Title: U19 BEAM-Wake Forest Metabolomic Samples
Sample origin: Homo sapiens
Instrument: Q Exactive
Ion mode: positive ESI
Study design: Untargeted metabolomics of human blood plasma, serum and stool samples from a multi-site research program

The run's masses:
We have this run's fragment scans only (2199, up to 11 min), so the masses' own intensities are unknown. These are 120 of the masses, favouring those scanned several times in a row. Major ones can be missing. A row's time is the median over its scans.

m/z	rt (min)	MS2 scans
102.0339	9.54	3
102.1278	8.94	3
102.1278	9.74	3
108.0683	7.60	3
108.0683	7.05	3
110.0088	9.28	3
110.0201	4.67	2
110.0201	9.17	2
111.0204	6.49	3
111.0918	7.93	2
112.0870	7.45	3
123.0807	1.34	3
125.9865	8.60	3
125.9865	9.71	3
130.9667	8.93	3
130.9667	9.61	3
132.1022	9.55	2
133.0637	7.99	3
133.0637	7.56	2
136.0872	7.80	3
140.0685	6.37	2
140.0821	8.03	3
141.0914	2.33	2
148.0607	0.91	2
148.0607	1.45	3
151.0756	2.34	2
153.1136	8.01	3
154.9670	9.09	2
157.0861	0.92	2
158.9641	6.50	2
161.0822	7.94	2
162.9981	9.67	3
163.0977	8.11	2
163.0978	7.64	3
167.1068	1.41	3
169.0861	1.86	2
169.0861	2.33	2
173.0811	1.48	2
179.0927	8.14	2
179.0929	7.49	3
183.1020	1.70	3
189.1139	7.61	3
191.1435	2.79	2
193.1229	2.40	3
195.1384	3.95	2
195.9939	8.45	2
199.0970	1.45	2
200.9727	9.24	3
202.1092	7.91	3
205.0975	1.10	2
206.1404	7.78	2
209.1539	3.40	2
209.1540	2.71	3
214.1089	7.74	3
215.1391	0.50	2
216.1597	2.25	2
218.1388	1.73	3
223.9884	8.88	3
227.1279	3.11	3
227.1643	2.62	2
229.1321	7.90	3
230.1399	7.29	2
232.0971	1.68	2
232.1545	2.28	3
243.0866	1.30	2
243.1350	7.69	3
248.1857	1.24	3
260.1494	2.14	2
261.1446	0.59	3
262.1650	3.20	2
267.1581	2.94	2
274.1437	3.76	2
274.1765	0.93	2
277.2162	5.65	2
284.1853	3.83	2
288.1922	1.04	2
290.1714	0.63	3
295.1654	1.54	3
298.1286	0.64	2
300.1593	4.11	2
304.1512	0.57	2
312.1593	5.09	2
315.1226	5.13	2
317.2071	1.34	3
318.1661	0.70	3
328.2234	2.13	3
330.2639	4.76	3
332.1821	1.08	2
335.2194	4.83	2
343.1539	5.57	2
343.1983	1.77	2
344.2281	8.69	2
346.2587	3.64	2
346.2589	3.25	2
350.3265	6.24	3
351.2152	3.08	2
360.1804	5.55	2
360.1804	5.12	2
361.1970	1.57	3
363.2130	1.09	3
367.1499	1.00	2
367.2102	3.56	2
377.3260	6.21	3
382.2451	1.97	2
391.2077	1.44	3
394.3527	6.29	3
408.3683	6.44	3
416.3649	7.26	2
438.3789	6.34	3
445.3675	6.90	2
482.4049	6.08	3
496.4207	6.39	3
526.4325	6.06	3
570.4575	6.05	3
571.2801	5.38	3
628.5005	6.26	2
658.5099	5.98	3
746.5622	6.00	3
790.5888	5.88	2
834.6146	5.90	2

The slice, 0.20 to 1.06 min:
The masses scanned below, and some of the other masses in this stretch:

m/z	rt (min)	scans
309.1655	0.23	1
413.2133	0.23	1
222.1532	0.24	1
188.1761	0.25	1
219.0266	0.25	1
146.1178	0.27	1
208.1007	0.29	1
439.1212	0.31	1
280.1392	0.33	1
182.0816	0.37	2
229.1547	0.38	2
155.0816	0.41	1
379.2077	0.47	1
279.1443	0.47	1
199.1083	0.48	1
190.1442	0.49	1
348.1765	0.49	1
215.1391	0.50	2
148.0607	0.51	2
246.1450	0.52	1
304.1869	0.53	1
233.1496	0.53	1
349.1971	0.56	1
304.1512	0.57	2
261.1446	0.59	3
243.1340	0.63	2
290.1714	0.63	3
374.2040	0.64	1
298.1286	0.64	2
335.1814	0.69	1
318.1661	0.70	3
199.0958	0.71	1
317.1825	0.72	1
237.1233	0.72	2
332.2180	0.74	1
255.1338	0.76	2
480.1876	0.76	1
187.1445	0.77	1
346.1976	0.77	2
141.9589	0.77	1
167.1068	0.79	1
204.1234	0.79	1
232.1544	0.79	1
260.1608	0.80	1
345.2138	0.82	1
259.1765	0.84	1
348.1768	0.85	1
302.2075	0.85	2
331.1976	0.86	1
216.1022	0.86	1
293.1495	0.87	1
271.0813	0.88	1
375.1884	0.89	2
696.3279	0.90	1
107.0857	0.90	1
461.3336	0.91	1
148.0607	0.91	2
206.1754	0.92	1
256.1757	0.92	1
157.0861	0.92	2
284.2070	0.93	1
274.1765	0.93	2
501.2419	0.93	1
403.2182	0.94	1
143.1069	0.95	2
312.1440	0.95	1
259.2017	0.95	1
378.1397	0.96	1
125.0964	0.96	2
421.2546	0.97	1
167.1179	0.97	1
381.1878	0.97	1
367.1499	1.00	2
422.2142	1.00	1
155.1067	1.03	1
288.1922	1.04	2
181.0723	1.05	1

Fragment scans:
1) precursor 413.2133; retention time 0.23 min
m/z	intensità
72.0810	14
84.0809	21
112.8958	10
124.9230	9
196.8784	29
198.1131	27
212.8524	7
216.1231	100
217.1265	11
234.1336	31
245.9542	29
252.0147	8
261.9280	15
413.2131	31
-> By mass alone: 84.0809 C5H10N+, 72.0810 C4H10N+. Candidate ion formulas, none certain: C16H33N2O10+ 0.40.

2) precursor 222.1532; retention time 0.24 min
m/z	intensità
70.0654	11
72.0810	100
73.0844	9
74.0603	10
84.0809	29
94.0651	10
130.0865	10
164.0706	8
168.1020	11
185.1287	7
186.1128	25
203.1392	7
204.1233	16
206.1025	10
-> By mass alone: 74.0603 C3H8NO+, 72.0810 C4H10N+.

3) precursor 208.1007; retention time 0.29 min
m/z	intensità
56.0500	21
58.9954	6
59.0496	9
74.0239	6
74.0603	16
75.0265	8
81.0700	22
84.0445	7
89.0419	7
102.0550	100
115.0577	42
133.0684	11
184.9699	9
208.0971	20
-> Ion formula probably C8H18NO3S+. Likely class: Carboxylic acids and derivatives.
Possible structures for C8H17NO3S [M+H]+ (probability):
- 0.32 2-amino-4-butylsulfinylbutanoic acid, CCCCS(=O)CCC(N)C(=O)O
- 0.68 not listed
Annotated peaks:
- 56.0500 = C3H6N+ (loss of C5H12O3S)
- 58.9954 = C2H3S+ (loss of C6H15NO3)
- 59.0496 = C3H7O+ (loss of C5H11NO2S)
- 74.0239 = C2H4NO2+ (loss of C6H14OS)
- 74.0603 = C3H8NO+ (loss of C5H10O2S)
- 75.0265 = C3H7S+ (loss of C5H11NO3)
- 81.0700 = C6H9+
- 84.0445 = C4H6NO+
- 89.0419 = C4H9S+ (loss of C4H9NO3)
- 102.0550 = C4H8NO2+ (loss of C4H10OS)
- 115.0577 = C6H11S+ (loss of C2H7NO3)
- 133.0684 = C6H13OS+ (loss of C2H5NO2)

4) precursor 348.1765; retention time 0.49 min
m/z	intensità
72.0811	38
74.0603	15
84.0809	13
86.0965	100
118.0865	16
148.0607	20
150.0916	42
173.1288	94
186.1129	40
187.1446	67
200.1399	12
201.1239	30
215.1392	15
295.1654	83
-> Ion C14H26N3O7+, likely [M+H]+ of C14H25N3O7; structure open. Likely class: Polypeptides.
Annotated peaks:
- 72.0811 = C4H10N+
- 74.0603 = C3H8NO+
- 84.0809 = C5H10N+
- 86.0965 = C5H12N+
- 118.0865 = C5H12NO2+
- 148.0607 = C5H10NO4+
- 150.0916 = C9H12NO+ (loss of C5H14N2O6)
- 173.1288 = C8H17N2O2+ (loss of C6H9NO5)
- 186.1129 = C9H16NO3+ (loss of C5H10N2O4)
- 187.1446 = C9H19N2O2+ (loss of C5H7NO5)
- 200.1399 = C9H18N3O2+ (loss of C5H8O5)
- 201.1239 = C9H17N2O3+ (loss of C5H9NO4)
- 215.1392 = C10H19N2O3+ (loss of C4H7NO4)

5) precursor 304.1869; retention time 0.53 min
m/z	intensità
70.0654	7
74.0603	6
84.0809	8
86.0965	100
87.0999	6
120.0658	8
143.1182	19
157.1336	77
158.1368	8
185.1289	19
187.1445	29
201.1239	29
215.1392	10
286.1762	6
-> Ion C13H26N3O5+, likely [M+H]+ of C13H25N3O5; structure open. Likely class: Polypeptides.
Possible structures for C13H25N3O5 [M+H]+ (probability):
- 0.24 Ile-Ala-Thr, CCC(C)C(N)C(=O)NC(C)C(=O)NC(C(=O)O)C(C)O
- 0.06 Leu-Ala-Thr, CC(C)CC(N)C(=O)NC(C)C(=O)NC(C(=O)O)C(C)O
- 0.70 not listed
Annotated peaks:
- 70.0654 = C4H8N+
- 74.0603 = C3H8NO+
- 84.0809 = C5H10N+
- 86.0965 = C5H12N+
- 120.0658 = C4H10NO3+ (loss of C9H16N2O2)
- 143.1182 = C7H15N2O+ (loss of C6H11NO4)
- 157.1336 = C8H17N2O+ (loss of C5H9NO4)
- 185.1289 = C9H17N2O2+ (loss of C4H9NO3)
- 187.1445 = C9H19N2O2+ (loss of C4H7NO3)
- 201.1239 = C9H17N2O3+ (loss of C4H9NO2)
- 215.1392 = C10H19N2O3+ (loss of C3H7NO2)
- 286.1762 = C13H24N3O4+ (loss of H2O)

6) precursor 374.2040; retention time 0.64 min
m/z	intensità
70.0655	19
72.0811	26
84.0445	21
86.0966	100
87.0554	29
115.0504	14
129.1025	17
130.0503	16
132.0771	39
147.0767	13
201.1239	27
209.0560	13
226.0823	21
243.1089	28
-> Ion C15H28N5O6+, likely [M+H]+ of C15H27N5O6; structure open. Likely class: Polypeptides.
Possible structures for C15H27N5O6 [M+H]+ (probability):
- 0.09 Asn-Gln-Ile, CCC(C)C(NC(=O)C(CCC(N)=O)NC(=O)C(N)CC(N)=O)C(=O)O
- 0.07 Asn-Gln-Leu, CC(C)CC(NC(=O)C(CCC(N)=O)NC(=O)C(N)CC(N)=O)C(=O)O
- 0.84 not listed
Annotated peaks:
- 70.0655 = C4H8N+
- 72.0811 = C4H10N+
- 84.0445 = C4H6NO+
- 86.0966 = C5H12N+
- 87.0554 = C3H7N2O+
- 115.0504 = C4H7N2O2+
- 129.1025 = C6H13N2O+
- 130.0503 = C5H8NO3+
- 132.0771 = C4H10N3O2+
- 147.0767 = C5H11N2O3+
- 201.1239 = C9H17N2O3+ (loss of C6H11N3O3)
- 226.0823 = C9H12N3O4+ (loss of C6H16N2O2)
- 243.1089 = C9H15N4O4+ (loss of C6H13NO2)

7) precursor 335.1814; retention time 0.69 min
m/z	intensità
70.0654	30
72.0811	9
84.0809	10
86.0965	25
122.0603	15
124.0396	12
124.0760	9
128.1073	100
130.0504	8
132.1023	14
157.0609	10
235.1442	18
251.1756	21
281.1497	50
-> Precursor loses 3 H2O to 281.1497, C8H13NO5 to 132.1023. Candidate ion formulas, none certain: C14H27N2O7+ 0.69. Under C14H27N2O7+: assigned product ions: 281.1497 C14H21N2O4+, 235.1442 C13H19N2O2+, 157.0609 C6H9N2O3+, 132.1023 C6H14NO2+, 130.0504 C5H8NO3+, 128.1073 C7H14NO+, 124.0760 C7H10NO+, 124.0396 C6H6NO2+, 122.0603 C7H8NO+, 86.0965 C5H12N+, 84.0809 C5H10N+, 72.0811 C4H10N+, 70.0654 C4H8N+.

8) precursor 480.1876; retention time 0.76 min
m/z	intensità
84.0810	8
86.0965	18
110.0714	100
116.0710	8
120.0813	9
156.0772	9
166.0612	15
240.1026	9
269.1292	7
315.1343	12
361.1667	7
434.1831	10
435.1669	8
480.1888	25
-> Ion C24H26N5O6+, likely [M+H]+ of C24H25N5O6; structure open. Likely class: Carboxylic acids and derivatives.
Possible structures for C24H25N5O6 [M+H]+ (probability):
- 0.12 NC1Cc2ccc(O)c(c2)Oc2ccc(cc2)CC(C(=O)O)NC(=O)C(Cc2cnc[nH]2)NC1=O (in silico)
- 0.88 not listed
Annotated peaks:
- 84.0810 = C5H10N+
- 86.0965 = C5H12N+
- 110.0714 = C5H8N3+
- 116.0710 = C5H10NO2+
- 120.0813 = C8H10N+
- 156.0772 = C6H10N3O2+
- 166.0612 = C7H8N3O2+
- 240.1026 = C15H14NO2+
- 269.1292 = C16H17N2O2+
- 315.1343 = C17H19N2O4+ (loss of C7H7N3O2)
- 361.1667 = C21H21N4O2+ (loss of C3H5NO4)
- 434.1831 = C23H24N5O4+ (loss of CH2O2)
- 435.1669 = C23H23N4O5+ (loss of CH3NO)
- 480.1888 = C24H26N5O6+ precursor

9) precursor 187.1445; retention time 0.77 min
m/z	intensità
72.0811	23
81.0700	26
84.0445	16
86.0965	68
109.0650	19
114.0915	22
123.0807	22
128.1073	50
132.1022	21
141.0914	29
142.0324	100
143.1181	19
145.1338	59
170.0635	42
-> Ion formula probably C9H19N2O2+.
Annotated peaks:
- 72.0811 = C4H10N+ (loss of C5H9NO2)
- 81.0700 = C6H9+ (loss of C3H10N2O2)
- 84.0445 = C4H6NO+ (loss of C5H13NO)
- 86.0965 = C5H12N+ (loss of C4H7NO2)
- 109.0650 = C7H9O+
- 114.0915 = C6H12NO+ (loss of C3H7NO)
- 123.0807 = C8H11O+
- 128.1073 = C7H14NO+ (loss of C2H5NO)
- 132.1022 = C6H14NO2+ (loss of C3H5N)
- 141.0914 = C8H13O2+ (loss of CH6N2)
- 143.1181 = C7H15N2O+ (loss of C2H4O)
- 145.1338 = C7H17N2O+ (loss of C2H2O)

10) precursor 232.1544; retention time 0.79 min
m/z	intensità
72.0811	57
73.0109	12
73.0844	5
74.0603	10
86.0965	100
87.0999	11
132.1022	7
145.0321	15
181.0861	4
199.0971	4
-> The ion is C11H22NO4+. Likely class: Carboxylic acids and derivatives.
Annotated peaks:
- 72.0811 = C4H10N+ (loss of C7H12O4)
- 74.0603 = C3H8NO+ (loss of C8H14O3)
- 86.0965 = C5H12N+ (loss of C6H10O4)
- 132.1022 = C6H14NO2+ (loss of C5H8O2)

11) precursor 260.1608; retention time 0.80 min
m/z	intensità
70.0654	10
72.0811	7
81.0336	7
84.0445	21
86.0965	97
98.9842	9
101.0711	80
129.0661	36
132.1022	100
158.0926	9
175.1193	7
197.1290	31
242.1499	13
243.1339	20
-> Ion C11H22N3O4+, likely [M+H]+ of C11H21N3O4; structure open. Likely class: Carboxylic acids and derivatives.
Annotated peaks:
- 70.0654 = C4H8N+ (loss of C7H14N2O4)
- 72.0811 = C4H10N+ (loss of C7H12N2O4)
- 81.0336 = C5H5O+ (loss of C6H17N3O3)
- 84.0445 = C4H6NO+ (loss of C7H16N2O3)
- 86.0965 = C5H12N+ (loss of C6H10N2O4)
- 101.0711 = C4H9N2O+ (loss of C7H13NO3)
- 129.0661 = C5H9N2O2+ (loss of C6H13NO2)
- 132.1022 = C6H14NO2+ (loss of C5H8N2O2)
- 158.0926 = C6H12N3O2+ (loss of C5H10O2)
- 197.1290 = C10H17N2O2+ (loss of CH5NO2)
- 242.1499 = C11H20N3O3+ (loss of H2O)
- 243.1339 = C11H19N2O4+ (loss of NH3)

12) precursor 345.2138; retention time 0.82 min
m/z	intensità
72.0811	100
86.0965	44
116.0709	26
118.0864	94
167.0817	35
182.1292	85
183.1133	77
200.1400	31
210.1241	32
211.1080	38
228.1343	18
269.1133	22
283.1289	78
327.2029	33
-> Ion C15H29N4O5+, likely [M+H]+ of C15H28N4O5; structure open.
Possible structures for C15H28N4O5 [M+H]+ (probability):
- 0.24 Gln-Val-Val, CC(C)C(NC(=O)C(NC(=O)C(N)CCC(N)=O)C(C)C)C(=O)O
- 0.76 not listed
Annotated peaks:
- 72.0811 = C4H10N+
- 86.0965 = C5H12N+
- 116.0709 = C5H10NO2+
- 118.0864 = C5H12NO2+
- 167.0817 = C8H11N2O2+ (loss of C7H18N2O3)
- 182.1292 = C9H16N3O+ (loss of C6H13NO4)
- 183.1133 = C9H15N2O2+ (loss of C6H14N2O3)
- 200.1400 = C9H18N3O2+ (loss of C6H11NO3)
- 210.1241 = C10H16N3O2+ (loss of C5H13NO3)
- 211.1080 = C10H15N2O3+ (loss of C5H14N2O2)
- 228.1343 = C10H18N3O3+ (loss of C5H11NO2)
- 327.2029 = C15H27N4O4+ (loss of H2O)

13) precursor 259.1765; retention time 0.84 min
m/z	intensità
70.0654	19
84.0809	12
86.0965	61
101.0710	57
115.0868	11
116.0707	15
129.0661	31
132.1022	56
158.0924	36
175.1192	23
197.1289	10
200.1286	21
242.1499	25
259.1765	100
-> Ion C11H23N4O3+, likely [M+H]+ of C11H22N4O3; structure open. Likely class: Carboxylic acids and derivatives.
Annotated peaks:
- 70.0654 = C4H8N+ (loss of C7H15N3O3)
- 84.0809 = C5H10N+ (loss of C6H13N3O3)
- 86.0965 = C5H12N+ (loss of C6H11N3O3)
- 101.0710 = C4H9N2O+ (loss of C7H14N2O2)
- 115.0868 = C5H11N2O+ (loss of C6H12N2O2)
- 116.0707 = C5H10NO2+ (loss of C6H13N3O)
- 129.0661 = C5H9N2O2+ (loss of C6H14N2O)
- 132.1022 = C6H14NO2+ (loss of C5H9N3O)
- 158.0924 = C6H12N3O2+ (loss of C5H11NO)
- 175.1192 = C6H15N4O2+ (loss of C5H8O)
- 197.1289 = C10H17N2O2+ (loss of CH6N2O)
- 200.1286 = C10H18NO3+ (loss of CH5N3)
- 242.1499 = C11H20N3O3+ (loss of NH3)
- 259.1765 = C11H23N4O3+ precursor

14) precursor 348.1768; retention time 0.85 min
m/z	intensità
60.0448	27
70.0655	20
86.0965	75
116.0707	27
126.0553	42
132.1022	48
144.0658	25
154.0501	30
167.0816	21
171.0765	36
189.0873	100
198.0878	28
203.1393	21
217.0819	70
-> Ion C14H26N3O7+, likely [M+H]+ of C14H25N3O7; structure open.
Annotated peaks:
- 60.0448 = C2H6NO+
- 70.0655 = C4H8N+
- 86.0965 = C5H12N+
- 116.0707 = C5H10NO2+
- 126.0553 = C6H8NO2+
- 132.1022 = C6H14NO2+
- 144.0658 = C6H10NO3+
- 154.0501 = C7H8NO3+ (loss of C7H18N2O4)
- 167.0816 = C8H11N2O2+ (loss of C6H15NO5)
- 171.0765 = C7H11N2O3+ (loss of C7H15NO4)
- 189.0873 = C7H13N2O4+ (loss of C7H13NO3)
- 198.0878 = C8H12N3O3+ (loss of C6H14O4)
- 203.1393 = C9H19N2O3+ (loss of C5H7NO4)
- 217.0819 = C8H13N2O5+ (loss of C6H13NO2)

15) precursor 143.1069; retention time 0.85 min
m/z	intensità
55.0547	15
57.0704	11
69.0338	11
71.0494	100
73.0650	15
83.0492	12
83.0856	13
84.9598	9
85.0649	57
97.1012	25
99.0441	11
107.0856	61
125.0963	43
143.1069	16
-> The ion is C8H15O2+.
Annotated peaks:
- 55.0547 = C4H7+ (loss of C4H8O2)
- 57.0704 = C4H9+ (loss of C4H6O2)
- 69.0338 = C4H5O+ (loss of C4H10O)
- 71.0494 = C4H7O+ (loss of C4H8O)
- 73.0650 = C4H9O+ (loss of C4H6O)
- 83.0492 = C5H7O+ (loss of C3H8O)
- 83.0856 = C6H11+ (loss of C2H4O2)
- 85.0649 = C5H9O+ (loss of C3H6O)
- 97.1012 = C7H13+ (loss of CH2O2)
- 99.0441 = C5H7O2+ (loss of C3H8)
- 107.0856 = C8H11+ (loss of 2 H2O)
- 125.0963 = C8H13O+ (loss of H2O)
- 143.1069 = C8H15O2+ precursor

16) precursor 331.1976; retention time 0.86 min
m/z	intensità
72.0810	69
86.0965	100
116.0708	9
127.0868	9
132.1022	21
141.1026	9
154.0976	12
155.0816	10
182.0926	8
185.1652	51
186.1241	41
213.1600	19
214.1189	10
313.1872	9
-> Ion C14H27N4O5+, likely [M+H]+ of C14H26N4O5; structure open.
Possible structures for C14H26N4O5 [M+H]+ (probability):
- 0.06 Gln-Ala-Ile, CCC(C)C(NC(=O)C(C)NC(=O)C(N)CCC(N)=O)C(=O)O
- 0.05 Gln-Ala-Leu, CC(C)CC(NC(=O)C(C)NC(=O)C(N)CCC(N)=O)C(=O)O
- 0.89 not listed
Annotated peaks:
- 72.0810 = C4H10N+
- 86.0965 = C5H12N+
- 116.0708 = C5H10NO2+
- 127.0868 = C6H11N2O+
- 132.1022 = C6H14NO2+ (loss of C8H13N3O3)
- 141.1026 = C7H13N2O+ (loss of C7H14N2O4)
- 154.0976 = C7H12N3O+ (loss of C7H15NO4)
- 155.0816 = C7H11N2O2+ (loss of C7H16N2O3)
- 182.0926 = C8H12N3O2+ (loss of C6H15NO3)
- 185.1652 = C10H21N2O+ (loss of C4H6N2O4)
- 186.1241 = C8H16N3O2+ (loss of C6H11NO3)
- 213.1600 = C11H21N2O2+ (loss of C3H6N2O3)
- 214.1189 = C9H16N3O3+ (loss of C5H11NO2)
- 313.1872 = C14H25N4O4+ (loss of H2O)

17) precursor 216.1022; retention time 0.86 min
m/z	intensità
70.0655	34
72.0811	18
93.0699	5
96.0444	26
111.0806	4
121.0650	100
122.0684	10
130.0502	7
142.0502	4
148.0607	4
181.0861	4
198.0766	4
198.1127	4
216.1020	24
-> The ion is C13H14NO2+.
Annotated peaks:
- 70.0655 = C4H8N+ (loss of C9H6O2)
- 93.0699 = C7H9+ (loss of C6H5NO2)
- 96.0444 = C5H6NO+ (loss of C8H8O)
- 111.0806 = C7H11O+ (loss of C6H3NO)
- 121.0650 = C8H9O+ (loss of C5H5NO)
- 216.1020 = C13H14NO2+ precursor

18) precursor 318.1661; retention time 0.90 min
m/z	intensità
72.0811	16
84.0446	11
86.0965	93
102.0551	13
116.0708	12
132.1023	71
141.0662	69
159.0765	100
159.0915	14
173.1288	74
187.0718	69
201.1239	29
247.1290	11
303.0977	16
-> Ion C13H24N3O6+, likely [M+H]+ of C13H23N3O6; structure open.
Annotated peaks:
- 72.0811 = C4H10N+
- 84.0446 = C4H6NO+
- 86.0965 = C5H12N+
- 102.0551 = C4H8NO2+
- 116.0708 = C5H10NO2+
- 132.1023 = C6H14NO2+ (loss of C7H10N2O4)
- 141.0662 = C6H9N2O2+ (loss of C7H15NO4)
- 159.0765 = C6H11N2O3+ (loss of C7H13NO3)
- 159.0915 = C10H11N2+
- 173.1288 = C8H17N2O2+ (loss of C5H7NO4)
- 187.0718 = C7H11N2O4+ (loss of C6H13NO2)
- 201.1239 = C9H17N2O3+ (loss of C4H7NO3)
- 247.1290 = C10H19N2O5+ (loss of C3H5NO)

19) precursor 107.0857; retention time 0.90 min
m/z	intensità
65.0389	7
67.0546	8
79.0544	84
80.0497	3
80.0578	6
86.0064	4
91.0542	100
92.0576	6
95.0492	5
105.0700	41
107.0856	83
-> The ion is C8H11+.
Possible structures for C8H12O [M+H-H2O]+ (probability):
- 0.07 2,5-dimethylcyclohexa-2,4-dien-1-ol, CC1=CC=C(C)C(O)C1
- 0.06 1,5-dimethylcyclohexa-2,4-dien-1-ol, CC1=CC=CC(C)(O)C1
- 0.05 1,4-dimethylcyclohexa-2,4-dien-1-ol, CC1=CCC(C)(O)C=C1
- 0.82 not listed
Annotated peaks:
- 65.0389 = C5H5+ (loss of C3H6)
- 67.0546 = C5H7+ (loss of C3H4)
- 79.0544 = C6H7+ (loss of C2H4)
- 91.0542 = C7H7+ (loss of CH4)
- 107.0856 = C8H11+ precursor

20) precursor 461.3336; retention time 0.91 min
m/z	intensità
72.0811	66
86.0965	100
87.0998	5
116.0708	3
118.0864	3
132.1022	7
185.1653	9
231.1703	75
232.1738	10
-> The ion is C22H45N4O6+. Likely class: Carboxylic acids and derivatives.
Annotated peaks:
- 72.0811 = C4H10N+
- 86.0965 = C5H12N+
- 132.1022 = C6H14NO2+
- 185.1653 = C10H21N2O+
- 231.1703 = C11H23N2O3+

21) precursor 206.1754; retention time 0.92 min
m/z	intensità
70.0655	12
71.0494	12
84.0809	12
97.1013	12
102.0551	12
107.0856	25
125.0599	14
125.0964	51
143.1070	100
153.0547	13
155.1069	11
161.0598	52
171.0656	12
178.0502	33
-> Ion C10H24NO3+, likely [M+NH4]+ of C10H20O3; structure open.
Annotated peaks:
- 71.0494 = C4H7O+
- 97.1013 = C7H13+
- 107.0856 = C8H11+
- 125.0964 = C8H13O+
- 143.1070 = C8H15O2+

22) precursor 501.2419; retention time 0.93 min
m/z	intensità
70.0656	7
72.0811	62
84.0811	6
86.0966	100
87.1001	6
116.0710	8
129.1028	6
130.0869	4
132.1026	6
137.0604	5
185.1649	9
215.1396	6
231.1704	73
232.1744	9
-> By mass alone: 137.0604 C8H9O2+, 132.1026 C6H14NO2+, 129.1028 C6H13N2O+, 116.0710 C5H10NO2+, 86.0966 C5H12N+, 84.0811 C5H10N+, 72.0811 C4H10N+, 70.0656 C4H8N+. Candidate ion formulas, none certain: C27H37N2O5S+ 0.42.

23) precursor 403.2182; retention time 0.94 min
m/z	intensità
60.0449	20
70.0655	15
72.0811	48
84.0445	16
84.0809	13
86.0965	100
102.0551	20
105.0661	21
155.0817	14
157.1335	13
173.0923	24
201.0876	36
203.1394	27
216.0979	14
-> Ion C17H31N4O7+, likely [M+H]+ of C17H30N4O7; structure open.
Annotated peaks:
- 60.0449 = C2H6NO+
- 70.0655 = C4H8N+
- 72.0811 = C4H10N+
- 84.0445 = C4H6NO+
- 84.0809 = C5H10N+
- 86.0965 = C5H12N+
- 102.0551 = C4H8NO2+
- 105.0661 = C3H9N2O2+
- 155.0817 = C7H11N2O2+
- 157.1335 = C8H17N2O+
- 173.0923 = C7H13N2O3+
- 201.0876 = C8H13N2O4+
- 203.1394 = C9H19N2O3+
- 216.0979 = C8H14N3O4+ (loss of C9H17NO3)

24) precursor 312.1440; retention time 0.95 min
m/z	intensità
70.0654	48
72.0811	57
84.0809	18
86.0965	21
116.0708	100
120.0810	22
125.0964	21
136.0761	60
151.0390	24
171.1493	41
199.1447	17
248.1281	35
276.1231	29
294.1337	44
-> Ion formula probably C15H22NO6+.
Annotated peaks:
- 70.0654 = C4H8N+
- 72.0811 = C4H10N+
- 84.0809 = C5H10N+
- 86.0965 = C5H12N+
- 116.0708 = C5H10NO2+ (loss of C10H12O4)
- 120.0810 = C8H10N+ (loss of C7H12O6)
- 125.0964 = C8H13O+ (loss of C7H9NO5)
- 136.0761 = C8H10NO+ (loss of C7H12O5)
- 151.0390 = C8H7O3+ (loss of C7H15NO3)
- 248.1281 = C14H18NO3+ (loss of CH2O2 + H2O)
- 276.1231 = C15H18NO4+ (loss of 2 H2O)
- 294.1337 = C15H20NO5+ (loss of H2O)

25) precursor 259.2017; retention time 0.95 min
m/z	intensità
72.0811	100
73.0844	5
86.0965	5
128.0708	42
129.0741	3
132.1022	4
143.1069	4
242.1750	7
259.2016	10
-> Ion C13H27N2O3+, likely [M+H]+ of C13H26N2O3; structure open.
Possible structures for C13H26N2O3 [M+H]+ (probability):
- 0.15 NCCCCNC(=O)CCCCCCCC(=O)O (in silico)
- 0.85 not listed
Annotated peaks:
- 72.0811 = C4H10N+ (loss of C9H17NO3)
- 86.0965 = C5H12N+ (loss of C8H15NO3)
- 128.0708 = C6H10NO2+ (loss of C7H17NO)
- 132.1022 = C6H14NO2+ (loss of C7H13NO)
- 143.1069 = C8H15O2+ (loss of C5H12N2O)
- 242.1750 = C13H24NO3+ (loss of NH3)
- 259.2016 = C13H27N2O3+ precursor

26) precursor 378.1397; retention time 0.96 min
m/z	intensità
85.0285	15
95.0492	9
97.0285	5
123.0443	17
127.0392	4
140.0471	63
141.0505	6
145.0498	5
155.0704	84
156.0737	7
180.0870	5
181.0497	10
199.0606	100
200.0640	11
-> [M+NH4]+ of C15H20O10: Glucosyringic acid, COc1cc(C(=O)O)cc(OC)c1OC1OC(CO)C(O)C(O)C1O, or an isomer much like it. Likely class: Tannins.
Possible structures for C15H20O10 [M+NH4]+ (probability):
- 0.40 Glucosyringic acid, COc1cc(C(=O)O)cc(OC)c1OC1OC(CO)C(O)C(O)C1O
- 0.12 Benzoic acid + 1O, 2MeO, O-Hex, COc1cc(C(=O)OC2OC(CO)C(O)C(O)C2O)cc(OC)c1O
- 0.48 not listed
Annotated peaks:
- 85.0285 = C4H5O2+
- 95.0492 = C6H7O+
- 97.0285 = C5H5O2+
- 123.0443 = C7H7O2+
- 127.0392 = C6H7O3+
- 140.0471 = C7H8O3+•
- 145.0498 = C6H9O4+
- 155.0704 = C8H11O3+
- 180.0870 = C6H14NO5+ (loss of C9H10O5)
- 181.0497 = C9H9O4+ (loss of C6H15NO6)
- 199.0606 = C9H11O5+ (loss of C6H13NO5)

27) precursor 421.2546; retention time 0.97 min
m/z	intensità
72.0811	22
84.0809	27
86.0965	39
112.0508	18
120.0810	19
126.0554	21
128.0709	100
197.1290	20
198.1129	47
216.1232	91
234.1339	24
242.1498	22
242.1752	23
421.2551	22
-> By mass alone: 128.0709 C6H10NO2+, 126.0554 C6H8NO2+, 120.0810 C8H10N+, 112.0508 C4H6N3O+, 86.0965 C5H12N+, 84.0809 C5H10N+, 72.0811 C4H10N+. Candidate ion formulas, none certain: C19H37N2O8+ 0.43.

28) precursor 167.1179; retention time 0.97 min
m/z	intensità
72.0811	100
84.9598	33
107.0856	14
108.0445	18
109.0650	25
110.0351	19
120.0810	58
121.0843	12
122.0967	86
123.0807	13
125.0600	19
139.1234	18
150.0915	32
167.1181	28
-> The ion is C9H15N2O+.
Possible structures for C9H14N2O [M+H]+ (probability):
- 0.12 NCCCCn1cccc1C=O (in silico)
- 0.04 NCCCCc1ccc(C=O)[nH]1 (in silico)
- 0.84 not listed
Annotated peaks:
- 72.0811 = C4H10N+ (loss of C5H5NO)
- 107.0856 = C8H11+ (loss of CH4N2O)
- 108.0445 = C6H6NO+ (loss of C3H9N)
- 109.0650 = C7H9O+ (loss of C2H6N2)
- 120.0810 = C8H10N+ (loss of CH5NO)
- 122.0967 = C8H12N+ (loss of CH3NO)
- 123.0807 = C8H11O+ (loss of CH4N2)
- 139.1234 = C8H15N2+ (loss of CO)
- 150.0915 = C9H12NO+ (loss of NH3)
- 167.1181 = C9H15N2O+ precursor

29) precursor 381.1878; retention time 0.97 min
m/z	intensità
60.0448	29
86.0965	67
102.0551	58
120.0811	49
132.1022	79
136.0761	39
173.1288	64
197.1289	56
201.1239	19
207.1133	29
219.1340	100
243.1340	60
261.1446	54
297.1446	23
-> Ion C15H29N2O9+, likely [M+H]+ of C15H28N2O9; structure open. Likely class: Carboxylic acids and derivatives.
Annotated peaks:
- 60.0448 = C2H6NO+
- 86.0965 = C5H12N+
- 102.0551 = C4H8NO2+
- 120.0811 = C8H10N+
- 132.1022 = C6H14NO2+
- 136.0761 = C8H10NO+
- 173.1288 = C8H17N2O2+
- 197.1289 = C10H17N2O2+ (loss of C5H12O7)
- 201.1239 = C9H17N2O3+ (loss of C6H12O6)
- 207.1133 = C11H15N2O2+
- 219.1340 = C9H19N2O4+ (loss of C6H10O5)
- 243.1340 = C11H19N2O4+ (loss of C4H10O5)
- 261.1446 = C11H21N2O5+ (loss of C4H8O4)
- 297.1446 = C14H21N2O5+

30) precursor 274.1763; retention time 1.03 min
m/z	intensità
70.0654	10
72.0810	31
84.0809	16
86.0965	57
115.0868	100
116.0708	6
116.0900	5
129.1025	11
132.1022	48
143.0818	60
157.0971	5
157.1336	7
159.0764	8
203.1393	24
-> Ion C12H24N3O4+, likely [M+H]+ of C12H23N3O4; structure open.
Annotated peaks:
- 70.0654 = C4H8N+
- 72.0810 = C4H10N+
- 84.0809 = C5H10N+ (loss of C7H14N2O4)
- 86.0965 = C5H12N+ (loss of C7H12N2O4)
- 115.0868 = C5H11N2O+ (loss of C7H13NO3)
- 116.0708 = C5H10NO2+ (loss of C7H14N2O2)
- 129.1025 = C6H13N2O+ (loss of C6H11NO3)
- 132.1022 = C6H14NO2+ (loss of C6H10N2O2)
- 143.0818 = C6H11N2O2+ (loss of C6H13NO2)
- 157.0971 = C7H13N2O2+ (loss of C5H11NO2)
- 157.1336 = C8H17N2O+ (loss of C4H7NO3)
- 159.0764 = C6H11N2O3+ (loss of C6H13NO)
- 203.1393 = C9H19N2O3+ (loss of C3H5NO)

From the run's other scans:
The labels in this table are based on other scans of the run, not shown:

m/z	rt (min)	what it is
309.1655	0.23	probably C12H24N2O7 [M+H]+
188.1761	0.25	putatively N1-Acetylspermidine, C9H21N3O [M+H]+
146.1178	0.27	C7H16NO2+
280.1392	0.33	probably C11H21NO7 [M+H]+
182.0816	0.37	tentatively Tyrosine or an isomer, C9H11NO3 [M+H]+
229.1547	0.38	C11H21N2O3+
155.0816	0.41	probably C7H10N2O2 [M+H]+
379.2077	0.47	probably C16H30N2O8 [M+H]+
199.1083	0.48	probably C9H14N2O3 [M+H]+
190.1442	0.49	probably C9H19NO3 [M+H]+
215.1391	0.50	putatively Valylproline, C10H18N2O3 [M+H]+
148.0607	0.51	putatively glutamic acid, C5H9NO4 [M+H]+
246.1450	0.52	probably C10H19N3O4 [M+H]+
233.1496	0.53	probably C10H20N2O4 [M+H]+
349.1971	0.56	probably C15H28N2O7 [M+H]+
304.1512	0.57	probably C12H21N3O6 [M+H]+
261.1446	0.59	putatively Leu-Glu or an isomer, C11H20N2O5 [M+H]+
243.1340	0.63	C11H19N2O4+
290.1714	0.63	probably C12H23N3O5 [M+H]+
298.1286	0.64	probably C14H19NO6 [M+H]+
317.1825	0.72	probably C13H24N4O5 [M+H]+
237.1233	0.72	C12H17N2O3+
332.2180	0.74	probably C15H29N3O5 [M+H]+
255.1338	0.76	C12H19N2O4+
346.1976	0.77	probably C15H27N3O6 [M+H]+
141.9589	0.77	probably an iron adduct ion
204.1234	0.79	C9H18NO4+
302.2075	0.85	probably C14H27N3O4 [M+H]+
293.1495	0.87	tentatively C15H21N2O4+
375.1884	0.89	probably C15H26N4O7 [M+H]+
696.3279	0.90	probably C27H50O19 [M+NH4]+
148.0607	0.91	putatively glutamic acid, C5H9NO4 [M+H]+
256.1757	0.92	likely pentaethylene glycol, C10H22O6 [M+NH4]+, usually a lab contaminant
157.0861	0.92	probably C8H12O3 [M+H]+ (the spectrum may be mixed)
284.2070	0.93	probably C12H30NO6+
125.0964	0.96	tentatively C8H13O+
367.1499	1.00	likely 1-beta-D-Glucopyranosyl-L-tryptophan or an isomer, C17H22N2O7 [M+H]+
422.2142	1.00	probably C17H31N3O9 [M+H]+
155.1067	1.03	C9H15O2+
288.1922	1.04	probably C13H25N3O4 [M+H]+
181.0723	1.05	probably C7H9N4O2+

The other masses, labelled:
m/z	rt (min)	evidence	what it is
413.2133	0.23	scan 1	unlabelled
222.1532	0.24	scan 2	unlabelled
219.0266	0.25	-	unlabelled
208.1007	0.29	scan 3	tentatively C8H18NO3S+
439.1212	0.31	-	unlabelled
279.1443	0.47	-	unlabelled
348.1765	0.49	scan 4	probably C14H25N3O7 [M+H]+
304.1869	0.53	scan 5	probably C13H25N3O5 [M+H]+
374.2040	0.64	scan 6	probably C15H27N5O6 [M+H]+
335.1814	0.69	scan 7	unlabelled
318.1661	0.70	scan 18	probably C13H23N3O6 [M+H]+
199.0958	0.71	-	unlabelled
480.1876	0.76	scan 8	probably C24H25N5O6 [M+H]+
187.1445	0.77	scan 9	tentatively C9H19N2O2+
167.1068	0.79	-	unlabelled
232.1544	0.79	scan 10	C11H22NO4+
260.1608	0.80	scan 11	probably C11H21N3O4 [M+H]+
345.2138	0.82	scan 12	probably C15H28N4O5 [M+H]+
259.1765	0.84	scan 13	probably C11H22N4O3 [M+H]+
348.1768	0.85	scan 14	probably C14H25N3O7 [M+H]+
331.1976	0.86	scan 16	probably C14H26N4O5 [M+H]+
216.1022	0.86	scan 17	C13H14NO2+
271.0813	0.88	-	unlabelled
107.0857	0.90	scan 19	C8H11+
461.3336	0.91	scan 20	C22H45N4O6+
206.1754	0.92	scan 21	probably C10H20O3 [M+NH4]+
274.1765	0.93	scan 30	probably C12H23N3O4 [M+H]+
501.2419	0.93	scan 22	unlabelled
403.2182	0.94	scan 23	probably C17H30N4O7 [M+H]+
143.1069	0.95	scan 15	C8H15O2+
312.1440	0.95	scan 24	tentatively C15H22NO6+
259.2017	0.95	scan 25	probably C13H26N2O3 [M+H]+
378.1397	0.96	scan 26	Glucosyringic acid or an isomer, C15H20O10 [M+NH4]+
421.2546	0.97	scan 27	unlabelled
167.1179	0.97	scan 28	C9H15N2O+
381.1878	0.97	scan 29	probably C15H28N2O9 [M+H]+